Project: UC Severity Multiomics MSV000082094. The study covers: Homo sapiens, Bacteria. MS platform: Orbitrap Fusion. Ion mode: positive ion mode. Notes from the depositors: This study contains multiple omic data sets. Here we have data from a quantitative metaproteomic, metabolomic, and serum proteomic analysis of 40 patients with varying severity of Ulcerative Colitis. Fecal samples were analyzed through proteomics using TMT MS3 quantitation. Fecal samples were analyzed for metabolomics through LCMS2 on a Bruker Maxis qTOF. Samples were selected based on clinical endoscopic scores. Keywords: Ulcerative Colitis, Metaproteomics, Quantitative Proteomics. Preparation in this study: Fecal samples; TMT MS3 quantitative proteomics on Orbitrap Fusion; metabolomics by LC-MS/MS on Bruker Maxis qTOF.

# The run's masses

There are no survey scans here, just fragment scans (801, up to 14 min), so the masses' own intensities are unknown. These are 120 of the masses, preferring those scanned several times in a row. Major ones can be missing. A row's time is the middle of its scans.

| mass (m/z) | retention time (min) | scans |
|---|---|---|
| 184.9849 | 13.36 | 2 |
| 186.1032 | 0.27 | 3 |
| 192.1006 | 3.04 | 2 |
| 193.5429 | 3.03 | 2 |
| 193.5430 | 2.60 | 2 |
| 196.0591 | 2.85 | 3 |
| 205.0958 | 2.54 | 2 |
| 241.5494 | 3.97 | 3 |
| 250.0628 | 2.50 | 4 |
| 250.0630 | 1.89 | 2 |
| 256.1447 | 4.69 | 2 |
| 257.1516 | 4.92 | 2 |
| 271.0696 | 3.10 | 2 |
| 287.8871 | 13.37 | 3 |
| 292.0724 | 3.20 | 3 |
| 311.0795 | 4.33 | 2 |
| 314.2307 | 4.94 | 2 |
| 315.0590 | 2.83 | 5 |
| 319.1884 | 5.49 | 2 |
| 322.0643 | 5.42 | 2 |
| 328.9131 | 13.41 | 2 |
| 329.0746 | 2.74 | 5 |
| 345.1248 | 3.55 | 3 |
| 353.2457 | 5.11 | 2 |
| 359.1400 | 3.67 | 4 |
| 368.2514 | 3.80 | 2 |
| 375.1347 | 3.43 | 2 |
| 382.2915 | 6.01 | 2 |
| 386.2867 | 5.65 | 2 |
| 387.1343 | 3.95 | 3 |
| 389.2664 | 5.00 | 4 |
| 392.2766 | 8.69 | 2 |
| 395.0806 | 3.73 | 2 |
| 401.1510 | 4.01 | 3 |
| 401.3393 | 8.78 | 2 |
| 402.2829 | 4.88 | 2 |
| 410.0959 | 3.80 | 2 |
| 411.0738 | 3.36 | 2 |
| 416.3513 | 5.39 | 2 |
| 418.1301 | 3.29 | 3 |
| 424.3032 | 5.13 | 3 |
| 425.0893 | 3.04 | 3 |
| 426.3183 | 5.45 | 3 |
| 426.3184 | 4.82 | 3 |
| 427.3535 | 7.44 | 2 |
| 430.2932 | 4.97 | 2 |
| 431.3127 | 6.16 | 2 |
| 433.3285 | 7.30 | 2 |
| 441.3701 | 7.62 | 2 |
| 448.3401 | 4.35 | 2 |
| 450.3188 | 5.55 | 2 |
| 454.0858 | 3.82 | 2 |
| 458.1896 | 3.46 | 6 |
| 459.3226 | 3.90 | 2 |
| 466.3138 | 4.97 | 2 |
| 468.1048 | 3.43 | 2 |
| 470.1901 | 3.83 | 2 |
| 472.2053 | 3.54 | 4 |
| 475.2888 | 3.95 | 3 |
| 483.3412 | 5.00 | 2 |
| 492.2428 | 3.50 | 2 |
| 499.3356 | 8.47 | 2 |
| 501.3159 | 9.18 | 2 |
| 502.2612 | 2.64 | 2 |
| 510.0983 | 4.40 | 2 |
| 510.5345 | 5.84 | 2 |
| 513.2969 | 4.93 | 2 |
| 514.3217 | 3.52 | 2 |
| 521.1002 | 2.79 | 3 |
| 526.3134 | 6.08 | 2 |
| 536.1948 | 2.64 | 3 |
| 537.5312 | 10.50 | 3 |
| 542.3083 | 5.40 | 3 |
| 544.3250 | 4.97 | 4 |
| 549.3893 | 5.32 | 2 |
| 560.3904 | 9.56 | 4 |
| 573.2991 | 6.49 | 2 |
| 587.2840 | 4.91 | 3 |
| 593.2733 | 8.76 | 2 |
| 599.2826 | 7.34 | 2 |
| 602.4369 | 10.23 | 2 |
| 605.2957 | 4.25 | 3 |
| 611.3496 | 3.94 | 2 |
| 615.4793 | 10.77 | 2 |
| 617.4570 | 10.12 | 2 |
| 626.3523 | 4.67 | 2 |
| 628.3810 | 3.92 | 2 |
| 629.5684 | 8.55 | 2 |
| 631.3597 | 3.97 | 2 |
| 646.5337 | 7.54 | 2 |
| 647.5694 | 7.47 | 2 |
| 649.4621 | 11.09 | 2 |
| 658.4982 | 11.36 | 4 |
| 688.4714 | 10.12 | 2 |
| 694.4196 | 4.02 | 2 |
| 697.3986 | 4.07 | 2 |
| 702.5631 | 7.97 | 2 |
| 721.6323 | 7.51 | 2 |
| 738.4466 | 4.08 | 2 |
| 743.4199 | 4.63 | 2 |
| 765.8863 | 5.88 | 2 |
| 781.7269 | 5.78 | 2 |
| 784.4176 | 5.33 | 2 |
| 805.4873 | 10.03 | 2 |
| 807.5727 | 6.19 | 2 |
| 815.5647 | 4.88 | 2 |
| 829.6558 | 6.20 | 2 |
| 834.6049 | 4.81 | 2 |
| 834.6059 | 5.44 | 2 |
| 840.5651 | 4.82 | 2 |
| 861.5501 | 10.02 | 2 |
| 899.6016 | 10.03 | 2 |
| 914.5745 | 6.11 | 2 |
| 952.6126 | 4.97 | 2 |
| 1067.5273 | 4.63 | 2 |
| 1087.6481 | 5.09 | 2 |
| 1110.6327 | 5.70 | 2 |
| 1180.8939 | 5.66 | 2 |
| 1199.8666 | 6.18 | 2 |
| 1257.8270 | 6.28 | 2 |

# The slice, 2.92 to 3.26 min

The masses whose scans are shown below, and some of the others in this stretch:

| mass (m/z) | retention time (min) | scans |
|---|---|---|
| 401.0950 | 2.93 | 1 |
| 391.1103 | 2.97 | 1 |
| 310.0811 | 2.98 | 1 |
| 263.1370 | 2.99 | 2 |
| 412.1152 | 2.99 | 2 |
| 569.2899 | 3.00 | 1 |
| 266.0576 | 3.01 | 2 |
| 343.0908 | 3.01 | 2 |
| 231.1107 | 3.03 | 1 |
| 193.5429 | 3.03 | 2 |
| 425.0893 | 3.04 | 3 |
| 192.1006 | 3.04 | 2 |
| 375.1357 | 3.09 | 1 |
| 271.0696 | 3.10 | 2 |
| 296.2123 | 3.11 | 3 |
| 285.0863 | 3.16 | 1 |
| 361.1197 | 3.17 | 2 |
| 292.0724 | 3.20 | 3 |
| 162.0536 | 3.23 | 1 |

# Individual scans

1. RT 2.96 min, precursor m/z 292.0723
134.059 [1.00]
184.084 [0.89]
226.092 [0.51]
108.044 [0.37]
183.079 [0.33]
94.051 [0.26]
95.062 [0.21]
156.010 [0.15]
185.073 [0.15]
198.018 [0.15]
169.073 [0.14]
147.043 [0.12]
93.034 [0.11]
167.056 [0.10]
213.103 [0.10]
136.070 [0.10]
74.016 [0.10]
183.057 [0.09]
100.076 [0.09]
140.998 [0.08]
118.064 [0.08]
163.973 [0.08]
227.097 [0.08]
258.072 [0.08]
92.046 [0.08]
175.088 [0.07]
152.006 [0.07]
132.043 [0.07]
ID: Likely CC(=O)Nc1ccc(S(=O)(=O)Nc2ccccn2)cc1 (C13H13N3O3S, [M+H]+). Class: Benzene and substituted derivatives.
Peak formulas, by exact mass:
93.034 C6H5O+ (loss of C7H9N3O2S)
100.076 C5H10NO+ (loss of C8H4N2O2S)
108.044 C6H6NO+ (loss of C7H8N2O2S)
118.064 C8H8N+ (loss of C5H6N2O3S)
132.043 C8H6NO+ (loss of C5H8N2O2S)
134.059 C8H8NO+ from *c1ccc(NC(C)=O)cc1
147.043 C9H7O2+ (loss of C4H7N3OS)
156.010 C6H6NO2S+ (loss of C7H8N2O)
183.057 C8H11N2OS+ (loss of C5H3NO2)
213.103 C13H13N2O+ (loss of HNO2S)
Candidates for C13H13N3O3S [M+H]+, with the chance of each:
CC(=O)Nc1ccc(S(=O)(=O)Nc2ccccn2)cc1: 0.83
none of these: 0.17

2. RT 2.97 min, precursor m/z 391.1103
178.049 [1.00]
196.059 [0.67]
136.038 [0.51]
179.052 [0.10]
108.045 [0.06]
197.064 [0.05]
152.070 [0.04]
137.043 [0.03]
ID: Composition C18H19N2O8+; not identified further. Class: Benzene and substituted derivatives.
Peak formulas, by exact mass:
108.045 C6H6NO+
136.038 C7H6NO2+
178.049 C9H8NO3+
196.059 C9H10NO4+ (loss of C9H9NO4)

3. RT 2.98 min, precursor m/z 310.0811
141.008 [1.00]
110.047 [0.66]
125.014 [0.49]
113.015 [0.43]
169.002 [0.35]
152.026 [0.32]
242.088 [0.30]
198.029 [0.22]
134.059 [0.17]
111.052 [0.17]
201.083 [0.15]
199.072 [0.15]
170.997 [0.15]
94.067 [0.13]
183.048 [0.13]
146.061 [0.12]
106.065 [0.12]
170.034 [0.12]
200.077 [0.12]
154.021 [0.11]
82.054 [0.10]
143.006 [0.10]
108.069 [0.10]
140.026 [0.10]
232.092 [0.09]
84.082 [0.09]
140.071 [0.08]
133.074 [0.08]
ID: Tentative composition C13H16N3O4S+. Another ion of the same compound would help confirm this.
Peak formulas, by exact mass:
106.065 C7H8N+
133.074 C8H9N2+ (loss of C5H7NO4S)
134.059 C8H8NO+ (loss of C5H8N2O3S)
140.026 C5H6N3S+ (loss of C8H10O4)
140.071 C7H10NO2+ (loss of C6H6N2O2S)
152.026 C6H6N3S+ (loss of C7H10O4)
183.048 C9H11O2S+ (loss of C4H5N3O2)
199.072 C8H11N2O4+ (loss of C5H5NS)

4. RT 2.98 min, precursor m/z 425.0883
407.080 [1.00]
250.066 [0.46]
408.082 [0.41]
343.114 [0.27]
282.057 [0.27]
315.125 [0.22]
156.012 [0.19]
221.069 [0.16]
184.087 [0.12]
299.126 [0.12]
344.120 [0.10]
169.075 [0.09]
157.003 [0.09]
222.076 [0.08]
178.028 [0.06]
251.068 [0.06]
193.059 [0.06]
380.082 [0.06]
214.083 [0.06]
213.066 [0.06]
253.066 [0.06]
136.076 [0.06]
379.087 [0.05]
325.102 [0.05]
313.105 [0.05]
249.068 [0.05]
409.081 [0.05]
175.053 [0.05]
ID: Ion C20H17N4O5S+, likely [M+H]+ of C20H16N4O5S; structure open.
Peak formulas, by exact mass:
136.076 C8H10NO+
156.012 C6H6NO2S+
184.087 C11H10N3+
193.059 C9H9N2O3+
222.076 C11H12NO4+
249.068 C12H13N2O2S+ (loss of C8H4N2O3)
282.057 C16H12NO2S+ (loss of C4H5N3O3)
315.125 C19H15N4O+ (loss of CH2O4S)
379.087 C19H15N4O3S+ (loss of CH2O2)
407.080 C20H15N4O4S+ (loss of H2O)

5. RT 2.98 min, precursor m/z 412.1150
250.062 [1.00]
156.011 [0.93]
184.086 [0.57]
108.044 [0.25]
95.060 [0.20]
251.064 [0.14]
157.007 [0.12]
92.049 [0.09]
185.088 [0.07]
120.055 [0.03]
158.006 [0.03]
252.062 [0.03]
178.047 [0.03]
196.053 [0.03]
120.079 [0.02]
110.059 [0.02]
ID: Ion C17H22N3O7S+, likely [M+H]+ of C17H21N3O7S; structure open.
Peak formulas, by exact mass:
92.049 C6H6N+
95.060 C5H7N2+
108.044 C6H6NO+
156.011 C6H6NO2S+
157.007 C5H5N2O2S+
184.086 C11H10N3+
Candidates for C17H21N3O7S [M+H]+, with the chance of each:
O=S(=O)(Nc1ccccn1)c1ccc(NC2OC(CO)C(O)C(O)C2O)cc1: 0.25
Nc1ccc(S(=O)(=O)N(c2ccccn2)C2OC(CO)C(O)C(O)C2O)cc1 (in silico): 0.05
none of these: 0.70

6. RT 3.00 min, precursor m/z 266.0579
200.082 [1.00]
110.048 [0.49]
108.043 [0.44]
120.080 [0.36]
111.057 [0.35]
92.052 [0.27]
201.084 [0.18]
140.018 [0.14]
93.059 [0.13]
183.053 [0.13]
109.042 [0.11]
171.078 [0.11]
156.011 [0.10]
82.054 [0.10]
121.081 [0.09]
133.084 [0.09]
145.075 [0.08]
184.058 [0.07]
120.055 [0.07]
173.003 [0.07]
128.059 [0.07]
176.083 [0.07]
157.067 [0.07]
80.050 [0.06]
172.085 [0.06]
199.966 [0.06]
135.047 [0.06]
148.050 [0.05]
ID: C11H11N3O3S, [M+H]+: 5-Hydroxysulfapyridine or an isomer (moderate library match). Nc1ccc(S(=O)(=O)Nc2ccc(O)cn2)cc1. Compound class: Benzene and substituted derivatives.
Peak formulas, by exact mass:
108.043 C6H6NO+ (loss of C5H6N2O2S)
156.011 C6H6NO2S+ (loss of C5H6N2O)
200.082 C11H10N3O+ (loss of H2O2S)

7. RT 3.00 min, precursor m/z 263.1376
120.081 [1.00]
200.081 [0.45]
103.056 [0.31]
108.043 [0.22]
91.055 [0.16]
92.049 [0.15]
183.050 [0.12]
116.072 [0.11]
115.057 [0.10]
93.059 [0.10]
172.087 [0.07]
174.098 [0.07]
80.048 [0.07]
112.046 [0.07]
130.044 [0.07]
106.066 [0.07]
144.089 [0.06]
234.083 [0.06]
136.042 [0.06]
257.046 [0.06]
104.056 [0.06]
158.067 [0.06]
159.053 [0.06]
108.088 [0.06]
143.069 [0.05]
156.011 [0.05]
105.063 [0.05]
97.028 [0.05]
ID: Tentative composition C14H19N2O3+.
Peak formulas, by exact mass:
80.048 C5H6N+ (loss of C9H13NO3)
91.055 C7H7+ (loss of C7H12N2O3)
92.049 C6H6N+ (loss of C8H13NO3)
97.028 C5H5O2+ (loss of C9H14N2O)
106.066 C7H8N+ (loss of C7H11NO3)
108.043 C6H6NO+ (loss of C8H13NO2)
120.081 C8H10N+ (loss of C6H9NO3)
143.069 C7H11O3+ (loss of C7H8N2)

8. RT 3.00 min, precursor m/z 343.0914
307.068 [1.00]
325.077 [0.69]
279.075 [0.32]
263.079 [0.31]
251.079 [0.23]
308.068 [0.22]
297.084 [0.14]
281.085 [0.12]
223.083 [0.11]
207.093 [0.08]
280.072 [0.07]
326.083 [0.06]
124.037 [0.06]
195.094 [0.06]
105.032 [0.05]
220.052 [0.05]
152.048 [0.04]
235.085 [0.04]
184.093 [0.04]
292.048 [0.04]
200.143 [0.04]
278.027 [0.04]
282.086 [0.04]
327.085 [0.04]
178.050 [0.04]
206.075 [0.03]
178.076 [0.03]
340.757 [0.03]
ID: Ion C17H15N2O6+, likely [M+H]+ of C17H14N2O6; structure open.
Peak formulas, by exact mass:
105.032 C7H5O+
124.037 C6H6NO2+
152.048 C11H6N+ (loss of C6H9NO6)
207.093 C14H11N2+ (loss of C3H4O6)
235.085 C15H11N2O+ (loss of C2H4O5)
251.079 C15H11N2O2+ (loss of C2H4O4)
263.079 C16H11N2O2+ (loss of CH4O4)
279.075 C16H11N2O3+ (loss of CH2O2 + H2O)
297.084 C16H13N2O4+ (loss of CH2O2)
307.068 C17H11N2O4+ (loss of 2 H2O)

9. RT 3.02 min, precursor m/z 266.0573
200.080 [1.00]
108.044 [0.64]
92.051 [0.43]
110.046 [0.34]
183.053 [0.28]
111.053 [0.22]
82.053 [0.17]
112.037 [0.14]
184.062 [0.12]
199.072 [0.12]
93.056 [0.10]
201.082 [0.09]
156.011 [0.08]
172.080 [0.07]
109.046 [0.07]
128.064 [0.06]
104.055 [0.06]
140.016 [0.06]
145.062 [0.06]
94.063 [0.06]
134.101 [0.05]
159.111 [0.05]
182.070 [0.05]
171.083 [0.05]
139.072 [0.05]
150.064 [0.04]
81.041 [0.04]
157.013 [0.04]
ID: Tentatively 5-Hydroxysulfapyridine, Nc1ccc(S(=O)(=O)Nc2ccc(O)cn2)cc1 (C11H11N3O3S, [M+H]+). Class: Benzene and substituted derivatives. This scan alone may not settle the call.
Peak formulas, by exact mass:
108.044 C6H6NO+ (loss of C5H6N2O2S)
111.053 C5H7N2O+ (loss of C6H5NO2S)
140.016 C6H6NOS+ (loss of C5H6N2O2)
150.064 C7H8N3O+ (loss of C4H4O2S)
156.011 C6H6NO2S+ (loss of C5H6N2O)
182.070 C11H8N3+
183.053 C11H7N2O+
200.080 C11H10N3O+ (loss of H2O2S)
Candidates for C11H11N3O3S [M+H]+, with the chance of each:
5-Hydroxysulfapyridine, Nc1ccc(S(=O)(=O)Nc2ccc(O)cn2)cc1: 0.51
Nc1ccc(S(=O)(=O)Nc2ncccc2O)cc1 (in silico): 0.04
4-amino-N-(4-oxo-1H-pyridin-2-yl)benzenesulfonamide, Nc1ccc(S(=O)(=O)Nc2cc(=O)cc[nH]2)cc1: 0.03
none of these: 0.42

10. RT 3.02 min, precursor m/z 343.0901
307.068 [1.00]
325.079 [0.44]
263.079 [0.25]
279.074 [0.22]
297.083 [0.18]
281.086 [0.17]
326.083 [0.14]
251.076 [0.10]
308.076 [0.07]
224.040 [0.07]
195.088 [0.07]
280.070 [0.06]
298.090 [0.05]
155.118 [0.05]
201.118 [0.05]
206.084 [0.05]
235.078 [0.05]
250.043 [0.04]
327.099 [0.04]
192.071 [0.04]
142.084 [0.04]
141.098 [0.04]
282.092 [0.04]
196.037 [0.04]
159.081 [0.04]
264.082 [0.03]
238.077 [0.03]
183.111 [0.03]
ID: Ion C17H15N2O6+, likely [M+H]+ of C17H14N2O6; structure open.
Peak formulas, by exact mass:
263.079 C16H11N2O2+ (loss of CH4O4)
279.074 C16H11N2O3+ (loss of CH2O2 + H2O)
307.068 C17H11N2O4+ (loss of 2 H2O)
325.079 C17H13N2O5+ (loss of H2O)

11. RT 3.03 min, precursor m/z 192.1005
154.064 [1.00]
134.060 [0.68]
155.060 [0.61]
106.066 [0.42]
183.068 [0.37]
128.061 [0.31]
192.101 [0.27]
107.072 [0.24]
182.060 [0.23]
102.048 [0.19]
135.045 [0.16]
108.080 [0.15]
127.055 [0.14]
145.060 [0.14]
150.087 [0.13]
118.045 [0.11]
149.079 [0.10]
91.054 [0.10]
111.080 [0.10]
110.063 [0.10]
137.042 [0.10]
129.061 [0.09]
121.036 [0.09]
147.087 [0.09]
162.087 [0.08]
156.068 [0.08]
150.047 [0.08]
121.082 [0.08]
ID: Composition C11H14NO2+; not identified further.

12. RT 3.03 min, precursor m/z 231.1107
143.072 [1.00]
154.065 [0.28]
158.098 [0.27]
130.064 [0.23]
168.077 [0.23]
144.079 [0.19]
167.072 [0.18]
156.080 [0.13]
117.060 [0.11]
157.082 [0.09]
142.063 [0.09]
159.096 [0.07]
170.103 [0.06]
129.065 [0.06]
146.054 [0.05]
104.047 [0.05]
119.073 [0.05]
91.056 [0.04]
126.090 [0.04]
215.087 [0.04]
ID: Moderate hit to Tetrahydroharman-3-carboxylic acid, CC1NC(C(=O)O)Cc2c1[nH]c1ccccc21; C13H14N2O2 as [M+H]+. The formula is firmer than the structure. Class: Alkaloids and derivatives / Harmala alkaloids.
Peak formulas, by exact mass:
129.065 C5H9N2O2+ (loss of C8H6)
130.064 C9H8N+ (loss of C4H7NO2)
142.063 C10H8N+ (loss of C3H7NO2)
144.079 C10H10N+ (loss of C3H5NO2)
154.065 C11H8N+ (loss of C2H7NO2)
156.080 C11H10N+ (loss of C2H5NO2)

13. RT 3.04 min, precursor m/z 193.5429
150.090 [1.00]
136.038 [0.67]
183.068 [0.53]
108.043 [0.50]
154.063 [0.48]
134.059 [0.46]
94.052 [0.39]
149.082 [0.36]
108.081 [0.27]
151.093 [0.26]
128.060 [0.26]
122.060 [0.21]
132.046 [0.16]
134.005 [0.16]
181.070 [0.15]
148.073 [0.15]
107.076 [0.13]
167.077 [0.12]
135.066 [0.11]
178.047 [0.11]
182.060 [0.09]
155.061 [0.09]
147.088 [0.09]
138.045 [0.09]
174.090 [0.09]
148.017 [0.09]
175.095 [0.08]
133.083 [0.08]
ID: Not annotated.

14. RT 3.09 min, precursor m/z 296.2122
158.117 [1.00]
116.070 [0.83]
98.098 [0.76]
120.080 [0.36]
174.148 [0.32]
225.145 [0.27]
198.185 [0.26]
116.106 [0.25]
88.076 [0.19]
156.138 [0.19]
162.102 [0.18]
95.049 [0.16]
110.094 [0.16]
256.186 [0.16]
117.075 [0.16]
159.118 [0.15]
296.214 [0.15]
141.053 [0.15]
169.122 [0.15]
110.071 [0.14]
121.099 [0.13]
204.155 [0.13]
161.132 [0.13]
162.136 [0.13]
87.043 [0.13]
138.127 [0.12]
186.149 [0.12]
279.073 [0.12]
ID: Low-mass fragments fit 161.132 C12H17+, 138.127 C9H16N+, 120.080 C8H10N+, 88.076 C4H10NO+, 87.043 C4H7O2+. Possible markers: 120.080 (phenylalanine immonium).

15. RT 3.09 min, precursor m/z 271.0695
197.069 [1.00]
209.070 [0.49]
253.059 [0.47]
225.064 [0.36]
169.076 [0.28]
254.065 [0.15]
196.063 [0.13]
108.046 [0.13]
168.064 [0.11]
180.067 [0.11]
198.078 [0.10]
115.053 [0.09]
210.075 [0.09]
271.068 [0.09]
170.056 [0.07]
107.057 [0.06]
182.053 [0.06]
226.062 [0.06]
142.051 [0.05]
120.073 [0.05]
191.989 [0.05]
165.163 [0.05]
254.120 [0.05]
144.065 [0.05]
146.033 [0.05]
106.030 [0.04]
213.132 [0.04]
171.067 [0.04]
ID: Ion C14H11N2O4+, likely [M+H]+ of C14H10N2O4; structure open.
Peak formulas, by exact mass:
115.053 C9H7+ (loss of C5H4N2O4)
169.076 C11H9N2+ (loss of C3H2O4)
197.069 C12H9N2O+ (loss of C2H2O3)
209.070 C13H9N2O+ (loss of CH2O3)
225.064 C13H9N2O2+ (loss of CH2O2)
253.059 C14H9N2O3+ (loss of H2O)
271.068 precursor

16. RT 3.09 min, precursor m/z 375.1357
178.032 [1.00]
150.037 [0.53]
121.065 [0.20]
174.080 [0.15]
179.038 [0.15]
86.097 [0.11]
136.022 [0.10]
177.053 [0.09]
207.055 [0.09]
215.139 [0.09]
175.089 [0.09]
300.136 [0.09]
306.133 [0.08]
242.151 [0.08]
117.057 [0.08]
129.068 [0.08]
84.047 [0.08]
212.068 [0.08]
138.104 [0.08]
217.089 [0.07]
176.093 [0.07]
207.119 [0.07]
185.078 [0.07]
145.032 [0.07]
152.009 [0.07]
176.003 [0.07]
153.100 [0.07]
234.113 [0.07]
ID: Ion C19H23N2O4S+, likely [M+H]+ of C19H22N2O4S; structure open.
Peak formulas, by exact mass:
86.097 C5H12N+
121.065 C8H9O+
136.022 C7H6NS+
145.032 C6H9O2S+
150.037 C8H8NS+
153.100 C8H13N2O+
175.089 C7H15N2OS+
177.053 C10H9O3+ (loss of C9H14N2OS)
178.032 C9H8NOS+ (loss of C10H15NO3)
207.055 C13H7N2O+
207.119 C13H19S+ (loss of C6H4N2O4)
212.068 C13H10NO2+ (loss of C6H13NO2S)
217.089 C10H17O3S+ (loss of C9H6N2O)

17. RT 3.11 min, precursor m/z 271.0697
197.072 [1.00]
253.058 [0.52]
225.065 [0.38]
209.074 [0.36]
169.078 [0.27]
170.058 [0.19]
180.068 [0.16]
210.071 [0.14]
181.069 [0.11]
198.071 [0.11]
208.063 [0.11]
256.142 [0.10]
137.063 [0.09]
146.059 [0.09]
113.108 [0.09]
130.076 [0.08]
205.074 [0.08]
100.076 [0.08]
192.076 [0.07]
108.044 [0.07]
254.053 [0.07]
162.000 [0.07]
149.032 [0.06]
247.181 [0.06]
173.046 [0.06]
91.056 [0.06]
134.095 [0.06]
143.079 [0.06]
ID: Ion C14H11N2O4+, likely [M+H]+ of C14H10N2O4; structure open.
Peak formulas, by exact mass:
108.044 C6H6NO+ (loss of C8H5NO3)
146.059 C9H8NO+ (loss of C5H3NO3)
170.058 C11H8NO+ (loss of C3H3NO3)
197.072 C12H9N2O+ (loss of C2H2O3)
225.065 C13H9N2O2+ (loss of CH2O2)
253.058 C14H9N2O3+ (loss of H2O)

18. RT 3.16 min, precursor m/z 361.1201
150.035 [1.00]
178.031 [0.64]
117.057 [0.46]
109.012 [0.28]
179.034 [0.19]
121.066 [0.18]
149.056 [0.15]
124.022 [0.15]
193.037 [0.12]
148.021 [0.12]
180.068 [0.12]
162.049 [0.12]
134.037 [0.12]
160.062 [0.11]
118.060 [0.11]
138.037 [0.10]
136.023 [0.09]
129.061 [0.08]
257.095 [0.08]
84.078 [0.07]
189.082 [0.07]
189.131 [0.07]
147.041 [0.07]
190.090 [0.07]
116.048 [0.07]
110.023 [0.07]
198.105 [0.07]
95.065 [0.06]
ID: Ion C18H21N2O4S+, likely [M+H]+ of C18H20N2O4S; structure open.
Peak formulas, by exact mass:
110.023 C5H4NO2+
116.048 C8H6N+
121.066 C5H13OS+
124.022 C6H6NS+
138.037 C7H8NS+
148.021 C8H6NS+
149.056 C4H9N2O4+
178.031 C9H8NOS+ (loss of C9H13NO3)
180.068 C6H14NO3S+ (loss of C12H7NO)
190.090 C8H16NO2S+ (loss of C10H5NO2)
257.095 C11H17N2O3S+ (loss of C7H4O)

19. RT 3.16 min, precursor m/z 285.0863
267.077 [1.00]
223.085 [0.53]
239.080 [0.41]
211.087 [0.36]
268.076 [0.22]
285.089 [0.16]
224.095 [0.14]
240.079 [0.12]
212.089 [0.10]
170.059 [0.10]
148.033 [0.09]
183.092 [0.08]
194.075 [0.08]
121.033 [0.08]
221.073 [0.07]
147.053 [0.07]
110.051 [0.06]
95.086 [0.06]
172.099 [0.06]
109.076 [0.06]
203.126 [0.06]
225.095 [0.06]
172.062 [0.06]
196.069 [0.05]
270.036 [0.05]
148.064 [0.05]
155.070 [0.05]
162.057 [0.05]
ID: Ion C15H13N2O4+, likely [M+H]+ of C15H12N2O4; structure open.
Peak formulas, by exact mass:
147.053 C8H7N2O+ (loss of C7H6O3)
170.059 C11H8NO+ (loss of C4H5NO3)
183.092 C12H11N2+ (loss of C3H2O4)
211.087 C13H11N2O+ (loss of C2H2O3)
223.085 C14H11N2O+ (loss of CH2O3)
239.080 C14H11N2O2+ (loss of CH2O2)
267.077 C15H11N2O3+ (loss of H2O)
Candidates for C15H12N2O4 [M+H]+, with the chance of each:
Cc1ncc(CO)c(-c2nc3ccccc3c(=O)o2)c1O (in silico): 0.07
Griseoluteic acid, COc1ccc(CO)c2nc3cccc(C(=O)O)c3nc12: 0.04
none of these: 0.89

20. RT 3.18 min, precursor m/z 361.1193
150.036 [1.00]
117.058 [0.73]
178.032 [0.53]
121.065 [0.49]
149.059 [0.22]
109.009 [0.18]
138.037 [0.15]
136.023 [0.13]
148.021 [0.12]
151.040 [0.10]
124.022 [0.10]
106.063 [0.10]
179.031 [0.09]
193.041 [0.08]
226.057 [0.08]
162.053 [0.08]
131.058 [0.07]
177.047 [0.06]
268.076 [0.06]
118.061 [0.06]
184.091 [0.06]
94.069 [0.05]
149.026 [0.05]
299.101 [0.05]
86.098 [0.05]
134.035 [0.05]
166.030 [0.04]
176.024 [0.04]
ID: Ion C18H21N2O4S+, likely [M+H]+ of C18H20N2O4S; structure open. Class: Benzothiazepines.
Peak formulas, by exact mass:
106.063 C7H8N+
109.009 C6H5S+
121.065 C8H9O+
124.022 C6H6NS+
138.037 C7H8NS+
148.021 C8H6NS+
149.059 C9H9O2+
150.036 C8H8NS+
162.053 C9H8NO2+ (loss of C9H13NO2S)
166.030 C8H8NOS+ (loss of C10H13NO3)
177.047 C9H9N2S+ (loss of C9H12O4)
178.032 C9H8NOS+ (loss of C9H13NO3)
193.041 C9H9N2OS+ (loss of C9H12O3)
299.101 C16H15N2O4+ (loss of C2H6S)
Candidates for C18H20N2O4S [M+H]+, with the chance of each:
COc1ccc(C2Sc3ccccc3N(CCNO)C(=O)C2O)cc1 (in silico): 0.19
none of these: 0.81

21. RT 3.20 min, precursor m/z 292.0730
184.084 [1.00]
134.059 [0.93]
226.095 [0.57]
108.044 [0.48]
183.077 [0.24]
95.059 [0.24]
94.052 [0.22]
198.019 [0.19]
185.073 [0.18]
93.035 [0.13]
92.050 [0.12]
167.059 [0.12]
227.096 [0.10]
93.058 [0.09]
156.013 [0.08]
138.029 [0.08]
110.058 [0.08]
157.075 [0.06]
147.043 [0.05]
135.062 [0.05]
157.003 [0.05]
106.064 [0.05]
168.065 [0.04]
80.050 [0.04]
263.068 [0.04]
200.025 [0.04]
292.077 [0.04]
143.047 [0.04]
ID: Likely CC(=O)Nc1ccc(S(=O)(=O)Nc2ccccn2)cc1 (C13H13N3O3S, [M+H]+). Class: Benzene and substituted derivatives.
Peak formulas, by exact mass:
80.050 C5H6N+ from *c1ccccn1
92.050 C6H6N+
95.059 C5H7N2+ from *Nc1ccccn1
106.064 C7H8N+ (loss of C6H6N2O3S)
108.044 C6H6NO+ (loss of C7H8N2O2S)
110.058 C6H8NO+ (loss of C7H6N2O2S)
134.059 C8H8NO+ from *c1ccc(NC(C)=O)cc1
138.029 C5H4N3O2+ (loss of C8H10OS)
147.043 C9H7O2+ (loss of C4H7N3OS)
157.075 C10H9N2+ (loss of C3H5NO3S)
167.059 C11H7N2+ (loss of C2H7NO3S)
183.077 C8H11N2O3+ (loss of C5H3NS)
184.084 C11H10N3+ (loss of C2H4O3S)
226.095 C13H12N3O+ (loss of H2O2S)
Candidates for C13H13N3O3S [M+H]+, with the chance of each:
CC(=O)Nc1ccc(S(=O)(=O)Nc2ccccn2)cc1: 0.78
none of these: 0.22

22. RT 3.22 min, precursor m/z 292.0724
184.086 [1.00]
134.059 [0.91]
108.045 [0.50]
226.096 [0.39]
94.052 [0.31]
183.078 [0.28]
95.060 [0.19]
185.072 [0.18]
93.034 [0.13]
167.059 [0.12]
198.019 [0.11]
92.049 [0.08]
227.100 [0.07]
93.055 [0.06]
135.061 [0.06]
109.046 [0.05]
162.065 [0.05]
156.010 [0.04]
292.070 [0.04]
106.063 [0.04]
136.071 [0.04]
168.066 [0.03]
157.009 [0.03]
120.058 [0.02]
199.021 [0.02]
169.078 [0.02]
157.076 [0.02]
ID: Composition C13H14N3O3S+; not identified further. Class: Benzene and substituted derivatives.
Peak formulas, by exact mass:
92.049 C6H6N+
93.034 C6H5O+ (loss of C7H9N3O2S)
93.055 C3H9O3+ (loss of C10H5N3S)
95.060 C5H7N2+ (loss of C8H7NO3S)
108.045 C6H6NO+ (loss of C7H8N2O2S)
134.059 C8H8NO+ (loss of C5H6N2O2S)
156.010 C6H6NO2S+ (loss of C7H8N2O)
162.065 C8H8N3O+ (loss of C5H6O2S)
167.059 C11H7N2+ (loss of C2H7NO3S)
184.086 C11H10N3+ (loss of C2H4O3S)
198.019 C8H8NO3S+ (loss of C5H6N2)
226.096 C13H12N3O+ (loss of H2O2S)

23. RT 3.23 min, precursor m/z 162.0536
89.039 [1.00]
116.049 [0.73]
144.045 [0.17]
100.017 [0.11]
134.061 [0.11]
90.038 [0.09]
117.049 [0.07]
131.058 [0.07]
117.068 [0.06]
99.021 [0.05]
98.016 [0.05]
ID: Tentatively 2,4-Quinolinediol, Oc1cc(O)c2ccccc2n1 (C9H7NO2, [M+H]+). Class: Quinolines and derivatives.
Peak formulas, by exact mass:
89.039 C7H5+ (loss of C2H3NO2)
116.049 C8H6N+ (loss of CH2O2)
134.061 C8H8NO+ (loss of CO)
Candidates for C9H7NO2 [M+H]+, with the chance of each:
2,4-Quinolinediol, Oc1cc(O)c2ccccc2n1: 0.61
2,8-Quinolinediol, O=c1ccc2cccc(O)c2[nH]1: 0.04
none of these: 0.35

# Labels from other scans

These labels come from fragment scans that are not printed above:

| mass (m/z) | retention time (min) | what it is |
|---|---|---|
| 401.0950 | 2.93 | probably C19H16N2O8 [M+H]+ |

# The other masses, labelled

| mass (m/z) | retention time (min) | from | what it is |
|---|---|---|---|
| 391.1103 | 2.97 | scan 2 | C18H19N2O8+ |
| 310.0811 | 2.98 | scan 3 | tentatively C13H16N3O4S+ |
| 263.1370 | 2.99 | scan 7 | tentatively C14H19N2O3+ |
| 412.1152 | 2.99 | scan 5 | probably C17H21N3O7S [M+H]+ |
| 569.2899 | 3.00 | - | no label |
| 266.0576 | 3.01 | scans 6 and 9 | tentatively 5-Hydroxysulfapyridine or an isomer, C11H11N3O3S [M+H]+ |
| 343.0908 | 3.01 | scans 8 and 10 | probably C17H14N2O6 [M+H]+ |
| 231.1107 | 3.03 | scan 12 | tentatively Tetrahydroharman-3-carboxylic acid or an isomer, C13H14N2O2 [M+H]+ |
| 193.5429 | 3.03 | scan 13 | no label |
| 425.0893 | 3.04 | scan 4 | probably C20H16N4O5S [M+H]+ |
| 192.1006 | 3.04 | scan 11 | probably C11H14NO2+ |
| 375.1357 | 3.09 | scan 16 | probably C19H22N2O4S [M+H]+ |
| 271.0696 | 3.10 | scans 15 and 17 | probably C14H10N2O4 [M+H]+ |
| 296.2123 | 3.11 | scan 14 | no label |
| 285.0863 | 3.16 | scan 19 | probably C15H12N2O4 [M+H]+ |
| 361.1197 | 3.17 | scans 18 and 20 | probably C18H20N2O4S [M+H]+ |
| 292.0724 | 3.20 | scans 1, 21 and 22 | likely CC(=O)Nc1ccc(S(=O)(=O)Nc2ccccn2)cc1, C13H13N3O3S [M+H]+ |
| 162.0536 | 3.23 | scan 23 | tentatively 2,4-Quinolinediol, C9H7NO2 [M+H]+ |